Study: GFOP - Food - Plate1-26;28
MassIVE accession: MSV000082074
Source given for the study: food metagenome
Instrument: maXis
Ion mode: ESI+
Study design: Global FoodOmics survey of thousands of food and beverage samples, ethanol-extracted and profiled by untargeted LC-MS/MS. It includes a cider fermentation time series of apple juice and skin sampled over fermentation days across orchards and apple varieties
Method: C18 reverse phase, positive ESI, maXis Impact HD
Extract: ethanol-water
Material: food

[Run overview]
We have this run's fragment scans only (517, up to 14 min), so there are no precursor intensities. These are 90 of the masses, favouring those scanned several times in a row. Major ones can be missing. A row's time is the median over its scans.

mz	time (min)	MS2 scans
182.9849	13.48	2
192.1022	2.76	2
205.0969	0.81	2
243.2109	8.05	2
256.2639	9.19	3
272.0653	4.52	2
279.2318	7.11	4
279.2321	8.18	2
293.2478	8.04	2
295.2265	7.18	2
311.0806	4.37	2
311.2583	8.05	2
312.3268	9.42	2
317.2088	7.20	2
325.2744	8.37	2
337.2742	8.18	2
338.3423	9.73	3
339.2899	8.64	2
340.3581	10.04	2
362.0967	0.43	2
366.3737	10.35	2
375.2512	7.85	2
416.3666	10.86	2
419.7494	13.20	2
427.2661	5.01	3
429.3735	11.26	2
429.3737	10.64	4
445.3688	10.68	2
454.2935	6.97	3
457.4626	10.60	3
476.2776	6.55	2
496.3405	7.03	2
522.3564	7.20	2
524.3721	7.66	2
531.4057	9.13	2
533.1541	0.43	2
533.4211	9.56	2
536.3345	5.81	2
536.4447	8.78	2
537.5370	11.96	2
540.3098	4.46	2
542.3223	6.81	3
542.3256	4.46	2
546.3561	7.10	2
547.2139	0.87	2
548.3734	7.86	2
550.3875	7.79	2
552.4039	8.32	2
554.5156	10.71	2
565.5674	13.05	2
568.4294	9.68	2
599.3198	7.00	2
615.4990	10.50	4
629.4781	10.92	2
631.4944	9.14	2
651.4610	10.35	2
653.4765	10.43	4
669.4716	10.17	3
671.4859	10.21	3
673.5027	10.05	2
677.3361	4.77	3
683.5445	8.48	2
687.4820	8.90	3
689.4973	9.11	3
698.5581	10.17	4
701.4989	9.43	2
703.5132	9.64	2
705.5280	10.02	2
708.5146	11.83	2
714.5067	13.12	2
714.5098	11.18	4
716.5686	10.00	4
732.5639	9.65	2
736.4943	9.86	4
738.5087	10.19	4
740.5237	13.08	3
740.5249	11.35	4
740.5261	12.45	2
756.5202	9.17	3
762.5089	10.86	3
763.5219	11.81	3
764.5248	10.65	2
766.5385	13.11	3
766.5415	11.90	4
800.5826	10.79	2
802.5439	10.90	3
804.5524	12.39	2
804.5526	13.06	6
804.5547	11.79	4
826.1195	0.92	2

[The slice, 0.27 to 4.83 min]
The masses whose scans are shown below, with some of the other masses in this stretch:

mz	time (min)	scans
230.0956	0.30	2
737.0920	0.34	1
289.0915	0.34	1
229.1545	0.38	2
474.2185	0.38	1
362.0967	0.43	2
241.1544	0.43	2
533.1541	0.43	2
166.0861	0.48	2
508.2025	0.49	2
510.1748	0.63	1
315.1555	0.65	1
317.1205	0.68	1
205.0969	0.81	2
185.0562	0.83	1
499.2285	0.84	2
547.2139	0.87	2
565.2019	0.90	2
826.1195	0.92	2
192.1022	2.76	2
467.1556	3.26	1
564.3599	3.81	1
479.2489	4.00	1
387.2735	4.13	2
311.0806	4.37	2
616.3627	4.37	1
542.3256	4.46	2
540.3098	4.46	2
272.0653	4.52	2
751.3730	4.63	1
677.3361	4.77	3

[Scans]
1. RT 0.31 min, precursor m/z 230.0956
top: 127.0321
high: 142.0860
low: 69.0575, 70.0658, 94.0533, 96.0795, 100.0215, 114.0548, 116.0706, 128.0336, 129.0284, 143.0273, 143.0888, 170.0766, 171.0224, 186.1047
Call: Tentative: Ergothioneine (C9H15N3O2S, [M+H]+), C[N+](C)(C)C(Cc1c[nH]c(=S)[nH]1)C(=O)[O-], or a close isomer.
Fragment ions: m/z 171.0224 C6H7N2O2S+ (C3H9N lost) | m/z 143.0273 C5H7N2OS+ (C4H9NO lost) | m/z 127.0321 C5H7N2S+ (C4H9NO2 lost) | m/z 100.0215 C4H6NS+ (C5H10N2O2 lost)

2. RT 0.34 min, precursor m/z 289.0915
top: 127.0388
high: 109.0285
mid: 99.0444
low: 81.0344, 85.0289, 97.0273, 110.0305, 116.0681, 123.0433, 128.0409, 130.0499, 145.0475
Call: Composition C12H17O8+; not identified further.
Fragment ions: m/z 127.0388 C6H7O3+ (C6H10O5 lost) | m/z 123.0433 C7H7O2+ (C5H10O6 lost) | m/z 109.0285 C6H5O2+ (C6H12O6 lost) | m/z 99.0444 C5H7O2+ (C7H10O6 lost) | m/z 85.0289 C4H5O2+ | m/z 81.0344 C5H5O+

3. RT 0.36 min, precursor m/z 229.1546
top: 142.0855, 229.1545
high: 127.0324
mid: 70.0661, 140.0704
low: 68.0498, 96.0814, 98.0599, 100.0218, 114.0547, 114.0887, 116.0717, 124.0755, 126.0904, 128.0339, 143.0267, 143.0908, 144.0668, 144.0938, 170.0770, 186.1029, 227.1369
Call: [M]+ of C11H21N2O3; best candidate, uncertain: Tmap, CC(C(=O)N1CCCC1C(=O)[O-])[N+](C)(C)C. This scan alone may not settle the call.
Fragment ions: m/z 229.1545 precursor | m/z 142.0855 C7H12NO2+ (C4H9NO lost) | m/z 140.0704 C7H10NO2+ (C4H11NO lost) | m/z 124.0755 C7H10NO+ (C4H11NO2 lost) | m/z 114.0547 C5H8NO2+ (C6H13NO lost) | m/z 96.0814 C6H10N+ (C5H11NO3 lost) | m/z 70.0661 C4H8N+ (C7H13NO3 lost)
Candidates for C11H20N2O3 [M]+, with the chance of each: Tmap, CC(C(=O)N1CCCC1C(=O)[O-])[N+](C)(C)C: 0.63 | none of these: 0.37

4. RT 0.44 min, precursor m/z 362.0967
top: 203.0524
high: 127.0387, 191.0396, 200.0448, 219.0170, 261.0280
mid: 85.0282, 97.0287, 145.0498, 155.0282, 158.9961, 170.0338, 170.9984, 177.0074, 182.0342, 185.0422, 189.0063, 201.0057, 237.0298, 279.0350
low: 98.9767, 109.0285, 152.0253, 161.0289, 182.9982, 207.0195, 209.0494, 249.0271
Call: Small ions: 127.0387 C6H7O3+, 109.0285 C6H5O2+, 97.0287 C5H5O2+, 85.0282 C4H5O2+. Formula candidates: C14H17N3NaO7+ 0.11.

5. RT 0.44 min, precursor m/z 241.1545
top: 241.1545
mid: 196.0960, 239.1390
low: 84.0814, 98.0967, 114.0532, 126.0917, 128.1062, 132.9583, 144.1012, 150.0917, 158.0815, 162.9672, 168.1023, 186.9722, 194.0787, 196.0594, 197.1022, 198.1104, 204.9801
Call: Composition C12H21N2O3+; not identified further. This scan alone may not settle the call.

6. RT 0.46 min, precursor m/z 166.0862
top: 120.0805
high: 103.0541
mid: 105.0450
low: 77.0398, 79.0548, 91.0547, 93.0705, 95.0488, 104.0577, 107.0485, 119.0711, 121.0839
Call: Putatively Phenylalanine (C9H11NO2, [M+H]+): c1(CC(N)C(=O)O)ccccc1.
Fragment ions: m/z 120.0805 C8H10N+ phenylalanine immonium | m/z 107.0485 C7H7O+ (C2H5NO lost) | m/z 103.0541 C8H7+ (CH5NO2 lost) | m/z 95.0488 C6H7O+ (C3H5NO lost) | m/z 93.0705 C7H9+ (piece *Cc1ccccc1) | m/z 91.0547 C7H7+ benzyl/tropylium | m/z 79.0548 C6H7+ (piece *c1ccccc1)

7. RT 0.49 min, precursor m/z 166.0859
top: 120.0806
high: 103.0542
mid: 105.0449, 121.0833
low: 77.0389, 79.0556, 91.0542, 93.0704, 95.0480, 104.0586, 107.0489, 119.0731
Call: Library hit: Phenylalanine; C9H11NO2; [M+H]+; NC(Cc1ccccc1)C(=O)O.
Fragment ions: m/z 120.0806 C8H10N+ phenylalanine immonium | m/z 107.0489 C7H7O+ (C2H5NO lost) | m/z 103.0542 C8H7+ (CH5NO2 lost) | m/z 93.0704 C7H9+ (piece *Cc1ccccc1) | m/z 91.0542 C7H7+ benzyl/tropylium

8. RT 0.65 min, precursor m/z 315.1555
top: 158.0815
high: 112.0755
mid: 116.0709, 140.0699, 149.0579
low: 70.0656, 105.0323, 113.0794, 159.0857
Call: Best ion formula, uncertain: C14H23N2O6+.
Fragment ions: m/z 158.0815 C7H12NO3+ (C7H11NO3 lost) | m/z 140.0699 C7H10NO2+ (C7H13NO4 lost) | m/z 116.0709 C5H10NO2+ (C9H13NO4 lost) | m/z 112.0755 C6H10NO+ | m/z 70.0656 C4H8N+

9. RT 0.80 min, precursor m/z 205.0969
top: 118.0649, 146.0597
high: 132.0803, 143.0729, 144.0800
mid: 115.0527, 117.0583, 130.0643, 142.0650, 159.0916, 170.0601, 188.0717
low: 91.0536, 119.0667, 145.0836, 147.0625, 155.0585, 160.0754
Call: [M+H]+ of Tryptophan (C11H12N2O2); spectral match. NC(Cc1c[nH]c2ccccc12)C(=O)O.
Fragment ions: m/z 170.0601 C11H8NO+ (H2O + NH3 lost) | m/z 159.0916 C10H11N2+ tryptophan immonium | m/z 146.0597 C9H8NO+ (C2H5NO lost) | m/z 144.0800 C10H10N+ (CH3NO2 lost) | m/z 143.0729 C10H9N+• | m/z 142.0650 C10H8N+ (CH5NO2 lost) | m/z 132.0803 C9H10N+ (piece *Cc1c[nH]c2ccccc12) | m/z 130.0643 C9H8N+ indolylmethyl (quinolinium) | m/z 118.0649 C8H8N+ (piece *c1c[nH]c2ccccc12) | m/z 91.0536 C7H7+ (C4H6N2O2 lost)

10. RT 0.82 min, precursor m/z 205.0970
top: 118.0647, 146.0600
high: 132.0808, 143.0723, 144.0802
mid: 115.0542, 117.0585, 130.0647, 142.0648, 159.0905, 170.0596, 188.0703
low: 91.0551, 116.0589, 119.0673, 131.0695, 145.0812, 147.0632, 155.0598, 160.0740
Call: [M+H]+, C11H12N2O2, NC(Cc1c[nH]c2ccccc12)C(=O)O, Tryptophan [level 2].
Fragment ions: m/z 188.0703 C11H10NO2+ (NH3 lost) | m/z 170.0596 C11H8NO+ (H2O + NH3 lost) | m/z 146.0600 C9H8NO+ (C2H5NO lost) | m/z 144.0802 C10H10N+ (CH3NO2 lost) | m/z 143.0723 C10H9N+• | m/z 142.0648 C10H8N+ (CH5NO2 lost) | m/z 132.0808 C9H10N+ (piece *Cc1c[nH]c2ccccc12) | m/z 130.0647 C9H8N+ indolylmethyl (quinolinium) | m/z 118.0647 C8H8N+ (piece *c1c[nH]c2ccccc12) | m/z 115.0542 C9H7+ (C2H6N2O2 lost) | m/z 91.0551 C7H7+ (C4H6N2O2 lost)

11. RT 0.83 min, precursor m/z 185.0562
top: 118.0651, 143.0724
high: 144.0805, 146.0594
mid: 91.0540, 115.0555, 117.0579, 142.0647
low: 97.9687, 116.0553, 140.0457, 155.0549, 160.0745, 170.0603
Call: Small ions: 118.0651 C8H8N+, 91.0540 C7H7+.

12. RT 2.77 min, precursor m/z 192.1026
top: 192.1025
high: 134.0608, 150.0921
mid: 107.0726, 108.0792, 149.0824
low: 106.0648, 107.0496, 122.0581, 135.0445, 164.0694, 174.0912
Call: Composition C11H14NO2+; not identified further. This scan alone may not settle the call.
Fragment ions: m/z 192.1025 precursor | m/z 174.0912 C11H12NO+ (H2O lost) | m/z 150.0921 C9H12NO+ (C2H2O lost) | m/z 135.0445 C8H7O2+ (C3H7N lost) | m/z 134.0608 C8H8NO+ (C3H6O lost) | m/z 107.0726 C7H9N+• | m/z 107.0496 C7H7O+ (C4H7NO lost) | m/z 106.0648 C7H8N+ (C4H6O2 lost)

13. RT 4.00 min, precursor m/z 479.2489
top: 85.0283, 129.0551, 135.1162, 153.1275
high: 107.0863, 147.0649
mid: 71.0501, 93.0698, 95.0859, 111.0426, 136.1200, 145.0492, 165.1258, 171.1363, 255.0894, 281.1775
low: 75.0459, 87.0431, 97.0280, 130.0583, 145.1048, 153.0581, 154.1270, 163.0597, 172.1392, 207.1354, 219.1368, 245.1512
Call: C22H39O11+; most likely C22H38O11 as [M+H]+. No structure assigned.
Fragment ions: m/z 163.0597 C6H11O5+ | m/z 153.1275 C10H17O+ | m/z 147.0649 C6H11O4+ | m/z 145.0492 C6H9O4+ | m/z 135.1162 C10H15+ | m/z 129.0551 C6H9O3+ | m/z 107.0863 C8H11+ | m/z 97.0280 C5H5O2+ | m/z 95.0859 C7H11+ | m/z 93.0698 C7H9+ | m/z 87.0431 C4H7O2+ | m/z 85.0283 C4H5O2+ | m/z 71.0501 C4H7O+

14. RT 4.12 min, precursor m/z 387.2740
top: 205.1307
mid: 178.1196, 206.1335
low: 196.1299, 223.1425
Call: Composition C20H36N4NaO2+; not identified further.
Fragment ions: m/z 205.1307 C10H18N2NaO+ (C10H18N2O lost) | m/z 178.1196 C9H17NNaO+

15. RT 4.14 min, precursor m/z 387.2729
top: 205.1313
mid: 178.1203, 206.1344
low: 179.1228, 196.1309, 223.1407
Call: Composition C20H36N4NaO2+; not identified further.
Fragment ions: m/z 205.1313 C10H18N2NaO+ (C10H18N2O lost) | m/z 196.1309 C9H19NNaO2+ (C11H17N3 lost) | m/z 178.1203 C9H17NNaO+

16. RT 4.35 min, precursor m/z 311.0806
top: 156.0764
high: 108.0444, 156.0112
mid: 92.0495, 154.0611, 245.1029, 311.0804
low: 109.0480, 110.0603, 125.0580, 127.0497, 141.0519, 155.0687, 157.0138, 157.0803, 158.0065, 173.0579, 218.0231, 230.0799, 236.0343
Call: Composition C12H15N4O4S+; not identified further.
Fragment ions: m/z 311.0804 precursor | m/z 245.1029 C12H13N4O2+ (H2O2S lost) | m/z 218.0231 C6H8N3O4S+ (C6H7N lost) | m/z 156.0764 C6H10N3O2+ (C6H5NO2S lost) | m/z 156.0112 C6H6NO2S+ (C6H9N3O2 lost) | m/z 154.0611 C6H8N3O2+ (C6H7NO2S lost) | m/z 108.0444 C6H6NO+ | m/z 92.0495 C6H6N+

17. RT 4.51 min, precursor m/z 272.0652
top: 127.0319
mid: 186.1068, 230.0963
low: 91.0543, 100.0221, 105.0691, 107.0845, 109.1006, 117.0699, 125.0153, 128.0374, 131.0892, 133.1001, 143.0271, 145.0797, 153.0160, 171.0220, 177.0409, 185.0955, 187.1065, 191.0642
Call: Small ions: 117.0699 C9H9+.

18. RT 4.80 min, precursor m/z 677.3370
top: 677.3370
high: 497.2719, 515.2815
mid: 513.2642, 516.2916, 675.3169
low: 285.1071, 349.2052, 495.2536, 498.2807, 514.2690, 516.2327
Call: Losses from the precursor: C6H10O5 to 515.2815, C6H12O6 to 497.2719.

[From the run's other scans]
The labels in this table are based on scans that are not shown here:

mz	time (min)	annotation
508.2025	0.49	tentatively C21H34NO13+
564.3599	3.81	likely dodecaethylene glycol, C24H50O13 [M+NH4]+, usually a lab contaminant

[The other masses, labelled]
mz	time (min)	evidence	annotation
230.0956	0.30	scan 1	tentatively Ergothioneine or an isomer, C9H15N3O2S [M+H]+
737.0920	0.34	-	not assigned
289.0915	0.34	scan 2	C12H17O8+
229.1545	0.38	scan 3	tentatively Tmap, C11H21N2O3 [M]+
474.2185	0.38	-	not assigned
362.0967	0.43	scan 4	not assigned
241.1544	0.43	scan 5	probably C12H21N2O3+
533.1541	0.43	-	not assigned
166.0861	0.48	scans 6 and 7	putatively Phenylalanine, C9H11NO2 [M+H]+
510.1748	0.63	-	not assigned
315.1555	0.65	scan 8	tentatively C14H23N2O6+
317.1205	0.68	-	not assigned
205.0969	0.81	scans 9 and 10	putatively Tryptophan, C11H12N2O2 [M+H]+
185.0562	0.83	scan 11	not assigned
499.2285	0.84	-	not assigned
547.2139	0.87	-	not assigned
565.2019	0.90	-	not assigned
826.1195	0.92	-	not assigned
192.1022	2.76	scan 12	probably C11H14NO2+
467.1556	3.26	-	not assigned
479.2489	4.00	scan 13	probably C22H38O11 [M+H]+
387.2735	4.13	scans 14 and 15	C20H36N4NaO2+
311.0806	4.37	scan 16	C12H15N4O4S+
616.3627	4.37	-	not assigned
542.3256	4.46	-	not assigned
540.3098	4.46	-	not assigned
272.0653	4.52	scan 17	not assigned
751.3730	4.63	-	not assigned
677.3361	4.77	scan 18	not assigned